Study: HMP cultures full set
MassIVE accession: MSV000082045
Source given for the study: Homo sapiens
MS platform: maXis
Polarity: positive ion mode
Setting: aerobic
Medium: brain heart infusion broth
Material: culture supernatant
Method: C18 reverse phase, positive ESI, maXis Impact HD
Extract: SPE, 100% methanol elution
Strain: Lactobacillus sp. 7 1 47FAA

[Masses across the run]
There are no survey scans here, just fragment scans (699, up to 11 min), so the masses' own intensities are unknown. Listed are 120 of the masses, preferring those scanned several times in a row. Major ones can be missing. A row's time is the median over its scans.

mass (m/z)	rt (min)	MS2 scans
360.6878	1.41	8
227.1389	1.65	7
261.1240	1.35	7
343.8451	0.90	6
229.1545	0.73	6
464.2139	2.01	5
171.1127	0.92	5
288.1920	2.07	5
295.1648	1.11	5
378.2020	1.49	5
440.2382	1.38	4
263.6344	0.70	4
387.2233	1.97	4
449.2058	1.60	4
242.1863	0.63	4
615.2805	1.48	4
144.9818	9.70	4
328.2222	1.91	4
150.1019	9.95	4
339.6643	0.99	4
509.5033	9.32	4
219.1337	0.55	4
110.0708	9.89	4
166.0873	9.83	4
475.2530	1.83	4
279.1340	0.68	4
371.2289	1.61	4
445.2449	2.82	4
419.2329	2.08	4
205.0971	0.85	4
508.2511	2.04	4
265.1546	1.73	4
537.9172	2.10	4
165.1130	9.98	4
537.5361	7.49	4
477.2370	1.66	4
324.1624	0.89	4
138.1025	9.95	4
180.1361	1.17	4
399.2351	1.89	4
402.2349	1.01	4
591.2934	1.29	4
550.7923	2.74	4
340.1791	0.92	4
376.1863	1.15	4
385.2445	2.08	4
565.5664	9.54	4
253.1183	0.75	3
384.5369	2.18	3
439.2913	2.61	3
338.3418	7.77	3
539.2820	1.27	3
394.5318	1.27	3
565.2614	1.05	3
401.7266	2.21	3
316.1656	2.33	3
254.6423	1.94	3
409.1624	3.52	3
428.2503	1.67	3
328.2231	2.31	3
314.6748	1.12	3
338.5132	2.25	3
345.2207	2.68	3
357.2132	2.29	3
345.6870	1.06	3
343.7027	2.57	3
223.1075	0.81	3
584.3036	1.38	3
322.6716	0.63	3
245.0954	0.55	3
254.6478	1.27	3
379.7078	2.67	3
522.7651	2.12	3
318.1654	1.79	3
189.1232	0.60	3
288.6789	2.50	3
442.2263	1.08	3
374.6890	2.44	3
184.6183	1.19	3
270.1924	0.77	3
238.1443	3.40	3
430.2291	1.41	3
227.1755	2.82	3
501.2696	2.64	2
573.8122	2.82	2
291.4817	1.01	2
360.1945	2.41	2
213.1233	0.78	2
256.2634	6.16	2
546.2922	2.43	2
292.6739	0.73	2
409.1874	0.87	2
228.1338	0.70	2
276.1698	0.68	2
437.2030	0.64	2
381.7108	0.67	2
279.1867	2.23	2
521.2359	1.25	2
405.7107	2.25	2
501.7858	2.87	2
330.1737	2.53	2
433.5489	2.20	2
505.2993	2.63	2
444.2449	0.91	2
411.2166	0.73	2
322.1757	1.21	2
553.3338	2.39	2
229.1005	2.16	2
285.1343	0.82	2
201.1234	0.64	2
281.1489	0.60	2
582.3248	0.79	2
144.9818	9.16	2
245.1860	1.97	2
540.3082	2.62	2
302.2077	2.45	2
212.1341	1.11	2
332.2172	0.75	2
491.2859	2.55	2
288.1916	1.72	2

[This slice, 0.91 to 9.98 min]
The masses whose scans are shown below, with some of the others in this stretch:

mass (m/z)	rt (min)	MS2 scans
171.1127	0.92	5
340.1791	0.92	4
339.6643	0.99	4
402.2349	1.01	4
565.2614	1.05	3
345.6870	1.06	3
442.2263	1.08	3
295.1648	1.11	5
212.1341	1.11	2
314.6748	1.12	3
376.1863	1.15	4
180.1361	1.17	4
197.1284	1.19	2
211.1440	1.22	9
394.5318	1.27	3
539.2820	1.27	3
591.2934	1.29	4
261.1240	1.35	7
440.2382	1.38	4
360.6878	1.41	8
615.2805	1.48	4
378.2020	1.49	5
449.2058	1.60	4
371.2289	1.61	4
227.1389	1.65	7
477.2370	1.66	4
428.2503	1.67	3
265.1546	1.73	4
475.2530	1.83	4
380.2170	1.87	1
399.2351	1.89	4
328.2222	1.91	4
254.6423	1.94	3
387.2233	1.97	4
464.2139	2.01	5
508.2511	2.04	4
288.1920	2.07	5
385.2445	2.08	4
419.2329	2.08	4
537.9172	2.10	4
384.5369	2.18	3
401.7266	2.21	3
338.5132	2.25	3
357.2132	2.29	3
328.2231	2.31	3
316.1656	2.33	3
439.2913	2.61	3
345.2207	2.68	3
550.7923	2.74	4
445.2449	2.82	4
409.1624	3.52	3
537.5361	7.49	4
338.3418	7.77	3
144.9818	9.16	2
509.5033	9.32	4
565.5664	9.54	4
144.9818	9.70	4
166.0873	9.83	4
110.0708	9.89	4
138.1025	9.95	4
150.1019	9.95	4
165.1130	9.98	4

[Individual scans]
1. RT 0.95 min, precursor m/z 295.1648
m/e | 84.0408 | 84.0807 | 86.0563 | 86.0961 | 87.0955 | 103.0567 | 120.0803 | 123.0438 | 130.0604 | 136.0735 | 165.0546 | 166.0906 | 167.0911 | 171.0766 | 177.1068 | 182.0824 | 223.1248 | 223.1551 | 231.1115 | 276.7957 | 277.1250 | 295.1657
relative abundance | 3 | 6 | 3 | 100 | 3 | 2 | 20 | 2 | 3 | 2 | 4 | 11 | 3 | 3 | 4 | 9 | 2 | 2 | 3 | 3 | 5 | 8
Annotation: [M+H]+ of C15H22N2O4; a weak lead is H-Leu-Tyr-OH, CC(C)CC(N)C(=O)NC(Cc1ccc(O)cc1)C(=O)O or something close to it. Estimated probability 0.53.
Peaks:
- 295.1657 = C15H23N2O4+ precursor
- 165.0546 = C9H9O3+
- 86.0961 = C5H12N+
- 84.0807 = C5H10N+

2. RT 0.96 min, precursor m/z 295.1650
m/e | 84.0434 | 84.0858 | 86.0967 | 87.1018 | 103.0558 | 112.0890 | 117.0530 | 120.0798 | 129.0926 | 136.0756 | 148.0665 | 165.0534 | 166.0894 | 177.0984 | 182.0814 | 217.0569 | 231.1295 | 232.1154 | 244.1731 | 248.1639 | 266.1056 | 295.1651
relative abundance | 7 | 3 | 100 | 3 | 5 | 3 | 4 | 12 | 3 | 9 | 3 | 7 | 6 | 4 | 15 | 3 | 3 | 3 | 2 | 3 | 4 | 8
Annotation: [M+H]+ of C15H22N2O4; a weak lead is H-Leu-Tyr-OH, CC(C)CC(N)C(=O)NC(Cc1ccc(O)cc1)C(=O)O or something close to it. Estimated probability 0.52.
Peaks:
- 295.1651 = C15H23N2O4+ precursor
- 182.0814 = C9H12NO3+
- 165.0534 = C9H9O3+
- 136.0756 = C8H10NO+
- 86.0967 = C5H12N+
- 84.0434 = C4H6NO+

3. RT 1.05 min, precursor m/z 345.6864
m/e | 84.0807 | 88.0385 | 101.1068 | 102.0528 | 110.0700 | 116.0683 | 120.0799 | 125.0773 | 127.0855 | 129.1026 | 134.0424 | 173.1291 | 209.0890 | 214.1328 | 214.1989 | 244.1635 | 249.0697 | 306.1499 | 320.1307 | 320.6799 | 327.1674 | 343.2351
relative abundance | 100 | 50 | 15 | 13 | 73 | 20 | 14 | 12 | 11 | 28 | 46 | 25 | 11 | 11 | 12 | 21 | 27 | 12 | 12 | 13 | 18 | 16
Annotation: Low-mass fragments fit 129.1026 C6H13N2O+, 101.1068 C5H13N2+, 88.0385 C3H6NO2+, 84.0807 C5H10N+. Often a marker: 84.0807 (lysine or pipecolate immonium); isomers are possible.

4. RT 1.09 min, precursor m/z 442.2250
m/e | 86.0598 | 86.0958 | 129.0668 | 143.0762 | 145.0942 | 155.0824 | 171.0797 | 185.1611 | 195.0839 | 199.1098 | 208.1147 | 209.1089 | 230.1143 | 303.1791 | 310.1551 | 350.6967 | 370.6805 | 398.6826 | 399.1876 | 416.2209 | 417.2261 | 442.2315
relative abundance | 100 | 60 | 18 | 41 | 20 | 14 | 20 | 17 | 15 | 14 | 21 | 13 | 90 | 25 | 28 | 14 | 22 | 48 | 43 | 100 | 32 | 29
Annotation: Low-mass fragments fit 86.0958 C5H12N+, 86.0598 C4H8NO+. Often a marker: 86.0958 (leucine or isoleucine immonium); isomers are possible.

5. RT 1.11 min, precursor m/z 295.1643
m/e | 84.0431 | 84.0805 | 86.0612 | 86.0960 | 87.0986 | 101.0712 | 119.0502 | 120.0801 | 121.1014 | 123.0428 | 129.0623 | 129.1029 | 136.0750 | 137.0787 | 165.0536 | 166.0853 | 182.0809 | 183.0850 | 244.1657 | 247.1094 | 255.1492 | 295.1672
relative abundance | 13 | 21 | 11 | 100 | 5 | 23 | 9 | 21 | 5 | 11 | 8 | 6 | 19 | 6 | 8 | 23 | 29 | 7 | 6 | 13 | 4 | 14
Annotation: [M+H]+ of C15H22N2O4; a weak lead is H-Leu-Tyr-OH, CC(C)CC(N)C(=O)NC(Cc1ccc(O)cc1)C(=O)O or something close to it. Estimated probability 0.64.
Peaks:
- 295.1672 = C15H23N2O4+ precursor
- 182.0809 = C9H12NO3+
- 166.0853 = C9H12NO2+
- 165.0536 = C9H9O3+
- 136.0750 = C8H10NO+
- 129.1029 = C6H13N2O+
- 123.0428 = C7H7O2+
- 121.1014 = C9H13+
- 101.0712 = C4H9N2O+
- 86.0960 = C5H12N+
- 84.0805 = C5H10N+
- 84.0431 = C4H6NO+

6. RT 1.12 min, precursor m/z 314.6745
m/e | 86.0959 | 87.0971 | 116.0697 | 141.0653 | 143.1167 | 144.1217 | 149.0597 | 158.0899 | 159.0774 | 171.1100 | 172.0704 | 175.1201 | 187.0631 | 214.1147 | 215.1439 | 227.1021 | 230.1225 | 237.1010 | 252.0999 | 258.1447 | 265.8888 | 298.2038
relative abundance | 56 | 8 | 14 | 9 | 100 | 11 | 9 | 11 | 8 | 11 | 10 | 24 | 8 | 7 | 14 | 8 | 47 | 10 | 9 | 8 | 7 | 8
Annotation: Low-mass fragments fit 86.0959 C5H12N+. Often a marker: 86.0959 (leucine or isoleucine immonium); isomers are possible.

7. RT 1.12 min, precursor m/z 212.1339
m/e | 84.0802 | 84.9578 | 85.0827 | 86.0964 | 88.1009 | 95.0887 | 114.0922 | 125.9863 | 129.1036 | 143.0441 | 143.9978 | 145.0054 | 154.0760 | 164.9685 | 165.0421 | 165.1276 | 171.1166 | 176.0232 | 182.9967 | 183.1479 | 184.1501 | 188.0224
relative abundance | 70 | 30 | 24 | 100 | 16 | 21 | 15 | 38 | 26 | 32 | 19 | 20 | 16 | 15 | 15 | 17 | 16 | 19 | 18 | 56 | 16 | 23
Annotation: Not annotated.

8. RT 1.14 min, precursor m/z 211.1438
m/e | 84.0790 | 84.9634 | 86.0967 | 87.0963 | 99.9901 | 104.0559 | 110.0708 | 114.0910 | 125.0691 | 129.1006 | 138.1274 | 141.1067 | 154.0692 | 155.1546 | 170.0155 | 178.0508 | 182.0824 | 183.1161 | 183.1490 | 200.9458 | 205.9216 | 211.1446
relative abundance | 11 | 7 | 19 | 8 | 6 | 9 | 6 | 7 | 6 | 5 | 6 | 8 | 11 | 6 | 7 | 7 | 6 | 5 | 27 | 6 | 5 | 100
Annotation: The ion is C11H19N2O2+.

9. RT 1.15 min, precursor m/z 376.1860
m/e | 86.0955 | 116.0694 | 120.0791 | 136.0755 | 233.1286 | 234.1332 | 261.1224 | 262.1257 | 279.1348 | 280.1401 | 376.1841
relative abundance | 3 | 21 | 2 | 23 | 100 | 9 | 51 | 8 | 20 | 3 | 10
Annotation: [M+H]+ of C19H25N3O5; probably Pro-Tyr-Pro, O=C(NC(Cc1ccc(O)cc1)C(=O)N1CCCC1C(=O)O)C1CCCN1 or a near isomer. Estimated probability 0.74.
Peaks:
- 376.1841 = C19H26N3O5+ precursor
- 279.1348 = C14H19N2O4+ (loss of C5H7NO)
- 261.1224 = C14H17N2O3+
- 233.1286 = C13H17N2O2+
- 136.0755 = C8H10NO+
- 116.0694 = C5H10NO2+

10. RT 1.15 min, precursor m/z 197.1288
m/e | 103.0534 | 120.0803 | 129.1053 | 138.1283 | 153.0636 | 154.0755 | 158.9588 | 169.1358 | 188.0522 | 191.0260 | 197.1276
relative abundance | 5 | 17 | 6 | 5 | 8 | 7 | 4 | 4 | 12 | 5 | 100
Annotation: Best ion formula, uncertain: C10H17N2O2+.

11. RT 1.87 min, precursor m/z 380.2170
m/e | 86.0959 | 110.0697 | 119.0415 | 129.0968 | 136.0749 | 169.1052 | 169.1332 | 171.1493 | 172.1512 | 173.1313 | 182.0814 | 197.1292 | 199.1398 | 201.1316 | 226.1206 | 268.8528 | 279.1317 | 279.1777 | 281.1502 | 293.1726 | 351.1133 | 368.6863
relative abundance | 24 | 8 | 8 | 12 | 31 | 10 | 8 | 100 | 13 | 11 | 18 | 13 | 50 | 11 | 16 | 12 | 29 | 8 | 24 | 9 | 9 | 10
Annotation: Best ion formula, uncertain: C19H30N3O5+. Estimated probability 0.69.
Peaks:
- 281.1502 = C14H21N2O4+ (loss of C5H9NO)
- 279.1317 = C14H19N2O4+
- 226.1206 = C12H18O4+•
- 197.1292 = C10H17N2O2+
- 182.0814 = C9H12NO3+
- 173.1313 = C13H17+
- 171.1493 = C9H19N2O+
- 169.1332 = C9H17N2O+
- 136.0749 = C8H10NO+
- 110.0697 = C5H8N3+
- 86.0959 = C5H12N+
Structure candidates for C19H29N3O5 [M+H]+, most likely first:
- Val-Val-Tyr, CC(C)C(N)C(=O)NC(C(=O)NC(Cc1ccc(O)cc1)C(=O)O)C(C)C 0.10
- CC(C)CC(NC(=O)C(C)CN)C(=O)NC(Cc1ccc(O)cc1)C(=O)O 0.06
- CCC(NC(=O)C(N)CC(C)C)C(=O)NC(Cc1ccc(O)cc1)C(=O)O (in silico) 0.04
- CCC(N)C(=O)NC(CC(C)C)C(=O)NC(Cc1ccc(O)cc1)C(=O)O (in silico) 0.03
- not listed 0.77

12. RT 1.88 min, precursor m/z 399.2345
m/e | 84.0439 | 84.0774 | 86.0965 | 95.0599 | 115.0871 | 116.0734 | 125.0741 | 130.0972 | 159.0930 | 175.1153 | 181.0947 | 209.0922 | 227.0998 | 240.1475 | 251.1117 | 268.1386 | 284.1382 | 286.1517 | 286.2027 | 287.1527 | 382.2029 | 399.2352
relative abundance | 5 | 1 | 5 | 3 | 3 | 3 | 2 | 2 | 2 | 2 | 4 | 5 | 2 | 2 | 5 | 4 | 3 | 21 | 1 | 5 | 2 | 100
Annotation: C17H31N6O5+; most likely C17H30N6O5 as [M+H]+. No structure assigned. Estimated probability 0.82.
Peaks:
- 399.2352 = C17H31N6O5+ precursor
- 284.1382 = C16H18N3O2+
- 268.1386 = C11H18N5O3+
- 251.1117 = C11H15N4O3+
- 240.1475 = C15H18N3+
- 209.0922 = C10H13N2O3+
- 130.0972 = C5H12N3O+
- 115.0871 = C5H11N2O+
- 95.0599 = C5H7N2+
- 86.0965 = C5H12N+
- 84.0439 = C4H6NO+

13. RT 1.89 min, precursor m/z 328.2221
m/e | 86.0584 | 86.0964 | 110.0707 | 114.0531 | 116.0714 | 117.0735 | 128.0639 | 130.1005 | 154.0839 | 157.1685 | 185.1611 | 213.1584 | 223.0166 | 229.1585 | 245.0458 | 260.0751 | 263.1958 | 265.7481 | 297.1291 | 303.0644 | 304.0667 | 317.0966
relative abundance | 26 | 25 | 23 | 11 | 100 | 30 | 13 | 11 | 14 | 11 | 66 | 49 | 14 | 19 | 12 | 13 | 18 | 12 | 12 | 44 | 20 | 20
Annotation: Best ion formula, uncertain: C16H30N3O4+.

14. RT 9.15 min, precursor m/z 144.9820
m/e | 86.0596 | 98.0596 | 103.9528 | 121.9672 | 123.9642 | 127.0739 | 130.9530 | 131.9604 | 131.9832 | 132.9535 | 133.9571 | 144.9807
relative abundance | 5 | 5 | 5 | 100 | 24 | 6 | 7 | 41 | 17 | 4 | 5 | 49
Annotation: Reads as inorganic or metal-containing ion. Estimated probability 0.80.

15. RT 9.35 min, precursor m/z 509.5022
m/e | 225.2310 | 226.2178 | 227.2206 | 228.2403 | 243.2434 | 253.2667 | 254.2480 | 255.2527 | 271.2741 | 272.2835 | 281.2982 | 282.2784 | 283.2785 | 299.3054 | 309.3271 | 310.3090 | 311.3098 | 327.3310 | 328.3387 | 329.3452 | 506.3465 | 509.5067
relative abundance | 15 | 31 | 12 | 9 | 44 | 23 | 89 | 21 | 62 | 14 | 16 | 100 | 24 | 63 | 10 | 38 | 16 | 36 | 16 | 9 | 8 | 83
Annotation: C32H65N2O2+; most likely C32H64N2O2 as [M+H]+. No structure assigned. A better scan would help confirm this. Estimated probability 0.89.
Peaks:
- 509.5067 = C32H65N2O2+ precursor
- 310.3090 = C20H40NO+
- 309.3271 = C20H41N2+
- 299.3054 = C18H39N2O+
- 282.2784 = C18H36NO+
- 271.2741 = C16H35N2O+
- 254.2480 = C16H32NO+
- 243.2434 = C14H31N2O+
- 225.2310 = C14H29N2+
Structure candidates for C32H64N2O2 [M+H]+, most likely first:
- N-[2-(tetradecanoylamino)ethyl]hexadecanamide, CCCCCCCCCCCCCCCC(=O)NCCNC(=O)CCCCCCCCCCCCC 0.45
- not listed 0.55

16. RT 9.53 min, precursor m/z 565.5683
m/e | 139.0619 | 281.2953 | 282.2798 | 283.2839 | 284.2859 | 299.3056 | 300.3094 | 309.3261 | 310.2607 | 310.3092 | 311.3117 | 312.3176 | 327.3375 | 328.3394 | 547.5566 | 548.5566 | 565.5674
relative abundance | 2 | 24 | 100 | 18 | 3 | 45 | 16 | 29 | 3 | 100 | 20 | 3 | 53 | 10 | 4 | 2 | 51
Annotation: [M+H]+ of C36H72N2O2; probably N-[2-(hexadecanoylamino)ethyl]octadecanamide, CCCCCCCCCCCCCCCCCC(=O)NCCNC(=O)CCCCCCCCCCCCCCC or a near isomer. Estimated probability 0.72.
Peaks:
- 565.5674 = C36H73N2O2+ precursor
- 327.3375 = C20H43N2O+
- 310.3092 = C20H40NO+
- 309.3261 = C20H41N2+
- 299.3056 = C18H39N2O+
- 282.2798 = C18H36NO+
- 281.2953 = C18H37N2+

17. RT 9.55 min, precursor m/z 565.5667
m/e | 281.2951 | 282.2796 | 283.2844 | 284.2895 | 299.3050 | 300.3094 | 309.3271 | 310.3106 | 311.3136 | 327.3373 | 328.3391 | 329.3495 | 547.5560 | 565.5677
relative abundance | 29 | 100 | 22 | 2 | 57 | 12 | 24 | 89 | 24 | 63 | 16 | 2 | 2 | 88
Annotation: [M+H]+ of C36H72N2O2; probably N-[2-(hexadecanoylamino)ethyl]octadecanamide, CCCCCCCCCCCCCCCCCC(=O)NCCNC(=O)CCCCCCCCCCCCCCC or a near isomer. Estimated probability 0.73. Class: Fatty Acyls.
Peaks:
- 565.5677 = C36H73N2O2+ precursor
- 327.3373 = C20H43N2O+
- 310.3106 = C20H40NO+
- 309.3271 = C20H41N2+
- 299.3050 = C18H39N2O+
- 282.2796 = C18H36NO+
- 281.2951 = C18H37N2+

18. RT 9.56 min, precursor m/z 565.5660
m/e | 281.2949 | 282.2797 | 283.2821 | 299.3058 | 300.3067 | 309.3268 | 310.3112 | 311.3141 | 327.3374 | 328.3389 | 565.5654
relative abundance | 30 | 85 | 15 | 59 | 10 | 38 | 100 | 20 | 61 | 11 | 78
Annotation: [M+H]+ of C36H72N2O2; probably N-[2-(hexadecanoylamino)ethyl]octadecanamide, CCCCCCCCCCCCCCCCCC(=O)NCCNC(=O)CCCCCCCCCCCCCCC or a near isomer. Estimated probability 0.73.
Peaks:
- 565.5654 = C36H73N2O2+ precursor
- 327.3374 = C20H43N2O+
- 310.3112 = C20H40NO+
- 309.3268 = C20H41N2+
- 299.3058 = C18H39N2O+
- 282.2797 = C18H36NO+
- 281.2949 = C18H37N2+

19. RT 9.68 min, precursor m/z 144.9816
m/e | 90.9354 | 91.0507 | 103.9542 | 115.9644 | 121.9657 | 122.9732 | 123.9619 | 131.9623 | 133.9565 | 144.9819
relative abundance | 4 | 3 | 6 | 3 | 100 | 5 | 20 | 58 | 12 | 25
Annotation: Reads as inorganic or metal-containing ion. Estimated probability 0.80.

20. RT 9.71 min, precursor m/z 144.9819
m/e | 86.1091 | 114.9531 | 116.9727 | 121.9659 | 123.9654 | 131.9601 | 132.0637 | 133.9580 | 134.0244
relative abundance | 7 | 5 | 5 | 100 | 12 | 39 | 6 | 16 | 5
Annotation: Reads as inorganic or metal-containing ion. Estimated probability 0.80.

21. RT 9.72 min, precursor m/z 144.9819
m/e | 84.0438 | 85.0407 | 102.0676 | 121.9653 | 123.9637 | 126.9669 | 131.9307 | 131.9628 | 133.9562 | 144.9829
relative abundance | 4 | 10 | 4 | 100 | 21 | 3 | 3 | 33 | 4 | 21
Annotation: Reads as inorganic or metal-containing ion. Estimated probability 0.80.

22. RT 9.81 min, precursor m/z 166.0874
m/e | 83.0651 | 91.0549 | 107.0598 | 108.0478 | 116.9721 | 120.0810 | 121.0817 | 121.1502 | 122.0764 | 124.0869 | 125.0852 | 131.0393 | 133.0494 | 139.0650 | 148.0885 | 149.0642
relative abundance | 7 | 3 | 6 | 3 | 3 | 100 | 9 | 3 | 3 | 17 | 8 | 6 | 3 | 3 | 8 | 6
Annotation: Likely Phenylalanine, NC(Cc1ccccc1)C(=O)O (C9H11NO2, [M+H]+). A better scan would help confirm this. Estimated probability 0.75.
Structure candidates for C9H11NO2 [M+H]+, most likely first:
- Phenylalanine, NC(Cc1ccccc1)C(=O)O 0.75
- not listed 0.25

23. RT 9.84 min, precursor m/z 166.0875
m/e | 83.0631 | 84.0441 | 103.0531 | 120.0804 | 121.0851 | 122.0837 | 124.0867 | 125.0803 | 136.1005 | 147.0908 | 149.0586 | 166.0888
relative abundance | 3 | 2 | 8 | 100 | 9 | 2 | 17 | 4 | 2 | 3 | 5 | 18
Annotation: [M+H]+ of C9H11NO2; best candidate, uncertain: Phenylalanine, NC(Cc1ccccc1)C(=O)O. A better scan would help confirm this. Estimated probability 0.67.
Peaks:
- 149.0586 = C9H9O2+ (loss of NH3)
- 103.0531 = C8H7+ (loss of CH5NO2)
Structure candidates for C9H11NO2 [M+H]+, most likely first:
- Phenylalanine, NC(Cc1ccccc1)C(=O)O 0.67
- not listed 0.33

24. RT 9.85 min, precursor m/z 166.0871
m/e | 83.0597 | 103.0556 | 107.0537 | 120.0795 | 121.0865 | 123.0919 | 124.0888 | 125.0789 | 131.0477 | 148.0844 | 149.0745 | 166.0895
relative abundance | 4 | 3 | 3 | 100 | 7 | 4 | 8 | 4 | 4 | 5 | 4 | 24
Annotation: Likely Phenylalanine, NC(Cc1ccccc1)C(=O)O (C9H11NO2, [M+H]+). Estimated probability 0.88.
Peaks:
- 131.0477 = C9H7O+ (loss of H2O + NH3)
Structure candidates for C9H11NO2 [M+H]+, most likely first:
- Phenylalanine, NC(Cc1ccccc1)C(=O)O 0.88
- not listed 0.12

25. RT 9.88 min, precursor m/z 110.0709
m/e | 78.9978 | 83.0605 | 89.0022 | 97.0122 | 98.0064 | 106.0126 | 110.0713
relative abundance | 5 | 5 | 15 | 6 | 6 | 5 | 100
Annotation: The ion is C5H8N3+. A better scan would help confirm this.

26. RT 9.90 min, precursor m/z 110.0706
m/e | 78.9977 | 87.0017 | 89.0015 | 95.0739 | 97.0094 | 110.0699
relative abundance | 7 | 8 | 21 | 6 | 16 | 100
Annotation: Best ion formula, uncertain: C5H8N3+.

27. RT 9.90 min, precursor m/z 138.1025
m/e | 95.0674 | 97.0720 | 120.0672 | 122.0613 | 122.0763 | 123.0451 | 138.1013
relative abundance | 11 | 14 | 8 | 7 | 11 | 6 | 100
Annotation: Best ion formula, uncertain: C7H12N3+.

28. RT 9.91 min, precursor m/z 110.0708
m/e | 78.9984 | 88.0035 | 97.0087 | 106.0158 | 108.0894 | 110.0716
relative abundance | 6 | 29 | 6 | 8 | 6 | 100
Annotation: Best ion formula, uncertain: C5H8N3+.

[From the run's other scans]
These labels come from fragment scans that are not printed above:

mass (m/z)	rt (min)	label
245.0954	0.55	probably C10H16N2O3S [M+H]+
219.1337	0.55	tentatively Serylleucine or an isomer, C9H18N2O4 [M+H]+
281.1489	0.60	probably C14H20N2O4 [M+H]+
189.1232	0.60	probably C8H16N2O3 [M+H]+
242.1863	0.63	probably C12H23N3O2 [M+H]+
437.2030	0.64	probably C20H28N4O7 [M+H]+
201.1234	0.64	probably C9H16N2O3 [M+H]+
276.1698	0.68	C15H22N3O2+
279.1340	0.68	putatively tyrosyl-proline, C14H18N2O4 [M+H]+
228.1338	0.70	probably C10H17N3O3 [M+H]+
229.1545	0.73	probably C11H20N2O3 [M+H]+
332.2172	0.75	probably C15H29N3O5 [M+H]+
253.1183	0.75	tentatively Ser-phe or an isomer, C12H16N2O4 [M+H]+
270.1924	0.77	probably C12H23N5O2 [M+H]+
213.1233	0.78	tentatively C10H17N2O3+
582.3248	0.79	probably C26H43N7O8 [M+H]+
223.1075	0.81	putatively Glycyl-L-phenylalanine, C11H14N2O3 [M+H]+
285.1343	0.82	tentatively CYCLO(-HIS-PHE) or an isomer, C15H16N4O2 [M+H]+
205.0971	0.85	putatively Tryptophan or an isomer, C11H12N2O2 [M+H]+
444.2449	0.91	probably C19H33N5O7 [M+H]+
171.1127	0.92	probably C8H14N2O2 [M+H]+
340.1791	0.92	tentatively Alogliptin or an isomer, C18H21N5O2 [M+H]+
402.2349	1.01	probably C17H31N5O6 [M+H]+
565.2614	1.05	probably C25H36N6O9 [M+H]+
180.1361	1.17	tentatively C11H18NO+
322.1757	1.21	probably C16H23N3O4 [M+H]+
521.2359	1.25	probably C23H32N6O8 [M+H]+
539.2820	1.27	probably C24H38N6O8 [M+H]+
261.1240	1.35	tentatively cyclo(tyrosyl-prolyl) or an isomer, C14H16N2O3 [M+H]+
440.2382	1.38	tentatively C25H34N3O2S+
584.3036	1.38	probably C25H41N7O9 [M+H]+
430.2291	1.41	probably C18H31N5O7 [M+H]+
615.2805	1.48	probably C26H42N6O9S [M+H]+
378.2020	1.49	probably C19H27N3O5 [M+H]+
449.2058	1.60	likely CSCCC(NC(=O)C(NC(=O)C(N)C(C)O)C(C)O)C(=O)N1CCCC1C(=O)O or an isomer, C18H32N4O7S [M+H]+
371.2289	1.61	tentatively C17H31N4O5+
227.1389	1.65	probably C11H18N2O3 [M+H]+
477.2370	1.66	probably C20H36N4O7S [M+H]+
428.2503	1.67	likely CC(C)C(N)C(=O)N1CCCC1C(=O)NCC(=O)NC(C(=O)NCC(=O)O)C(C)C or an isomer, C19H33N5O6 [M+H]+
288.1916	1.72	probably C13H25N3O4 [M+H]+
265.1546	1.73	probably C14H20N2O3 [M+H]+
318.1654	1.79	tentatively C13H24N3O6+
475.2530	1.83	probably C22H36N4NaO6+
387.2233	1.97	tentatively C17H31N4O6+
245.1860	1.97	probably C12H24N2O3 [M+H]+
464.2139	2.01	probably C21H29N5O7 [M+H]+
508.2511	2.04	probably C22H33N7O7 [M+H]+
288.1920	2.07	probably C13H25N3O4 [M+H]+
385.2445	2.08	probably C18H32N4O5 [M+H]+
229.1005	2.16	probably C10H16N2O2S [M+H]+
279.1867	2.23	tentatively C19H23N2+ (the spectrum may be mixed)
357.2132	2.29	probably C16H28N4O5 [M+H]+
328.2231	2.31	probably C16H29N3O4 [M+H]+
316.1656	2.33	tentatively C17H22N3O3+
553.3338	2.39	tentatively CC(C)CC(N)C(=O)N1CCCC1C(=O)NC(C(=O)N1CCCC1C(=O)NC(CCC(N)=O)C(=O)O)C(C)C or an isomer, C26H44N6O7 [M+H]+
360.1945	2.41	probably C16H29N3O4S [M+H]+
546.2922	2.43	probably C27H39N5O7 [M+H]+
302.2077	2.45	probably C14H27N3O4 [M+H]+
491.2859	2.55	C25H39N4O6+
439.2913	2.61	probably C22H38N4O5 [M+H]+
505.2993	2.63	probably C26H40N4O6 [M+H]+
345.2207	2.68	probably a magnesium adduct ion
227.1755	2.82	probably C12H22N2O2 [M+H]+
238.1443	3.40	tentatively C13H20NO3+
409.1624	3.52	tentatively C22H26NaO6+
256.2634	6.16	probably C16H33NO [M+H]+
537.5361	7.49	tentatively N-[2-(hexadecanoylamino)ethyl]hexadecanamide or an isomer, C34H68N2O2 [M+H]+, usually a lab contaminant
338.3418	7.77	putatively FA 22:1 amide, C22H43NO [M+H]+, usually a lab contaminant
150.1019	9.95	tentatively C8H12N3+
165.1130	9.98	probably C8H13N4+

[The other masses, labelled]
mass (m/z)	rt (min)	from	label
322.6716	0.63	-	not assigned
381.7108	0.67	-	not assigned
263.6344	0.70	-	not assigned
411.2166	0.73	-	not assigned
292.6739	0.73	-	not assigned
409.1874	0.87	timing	probably [2M+H]+ of the molecule that gives 205.0971 (putatively Tryptophan or an isomer)
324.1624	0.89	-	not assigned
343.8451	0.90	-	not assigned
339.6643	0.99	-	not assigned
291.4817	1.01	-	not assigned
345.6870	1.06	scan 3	not assigned
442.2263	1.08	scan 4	not assigned
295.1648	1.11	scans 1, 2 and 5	tentatively H-Leu-Tyr-OH or an isomer, C15H22N2O4 [M+H]+
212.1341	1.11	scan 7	not assigned
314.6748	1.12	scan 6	not assigned
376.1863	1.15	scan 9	likely Pro-Tyr-Pro or an isomer, C19H25N3O5 [M+H]+
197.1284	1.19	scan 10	tentatively C10H17N2O2+
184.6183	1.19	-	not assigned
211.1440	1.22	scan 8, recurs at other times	probably C11H19N2O2+ (perhaps background, or a peak's tail)
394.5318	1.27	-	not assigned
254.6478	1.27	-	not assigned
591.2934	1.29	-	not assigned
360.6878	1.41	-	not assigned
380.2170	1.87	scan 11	tentatively C19H30N3O5+
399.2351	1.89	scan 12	probably C17H30N6O5 [M+H]+
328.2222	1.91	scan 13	tentatively C16H30N3O4+
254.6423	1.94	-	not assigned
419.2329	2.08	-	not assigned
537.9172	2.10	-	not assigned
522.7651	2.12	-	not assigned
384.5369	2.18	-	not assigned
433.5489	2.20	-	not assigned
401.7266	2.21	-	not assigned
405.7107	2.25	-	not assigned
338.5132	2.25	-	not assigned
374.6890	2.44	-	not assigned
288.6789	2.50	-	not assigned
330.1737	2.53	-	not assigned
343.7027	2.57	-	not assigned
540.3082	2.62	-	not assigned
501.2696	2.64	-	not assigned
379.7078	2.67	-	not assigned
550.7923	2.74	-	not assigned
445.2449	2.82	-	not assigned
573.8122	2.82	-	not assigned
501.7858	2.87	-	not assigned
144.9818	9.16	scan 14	probably an inorganic or metal-containing ion
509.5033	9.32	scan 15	probably C32H64N2O2 [M+H]+
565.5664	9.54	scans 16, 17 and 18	likely N-[2-(hexadecanoylamino)ethyl]octadecanamide or an isomer, C36H72N2O2 [M+H]+, usually a lab contaminant
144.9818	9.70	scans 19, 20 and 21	probably an inorganic or metal-containing ion
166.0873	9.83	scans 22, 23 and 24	likely Phenylalanine, C9H11NO2 [M+H]+
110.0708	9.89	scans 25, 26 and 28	probably C5H8N3+
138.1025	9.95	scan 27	tentatively C7H12N3+

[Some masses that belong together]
- At 0.85 min, 2 masses probably come from one molecule, putatively Tryptophan or an isomer (C11H12N2O2): 205.0971 [M+H]+ and 409.1874 [2M+H]+.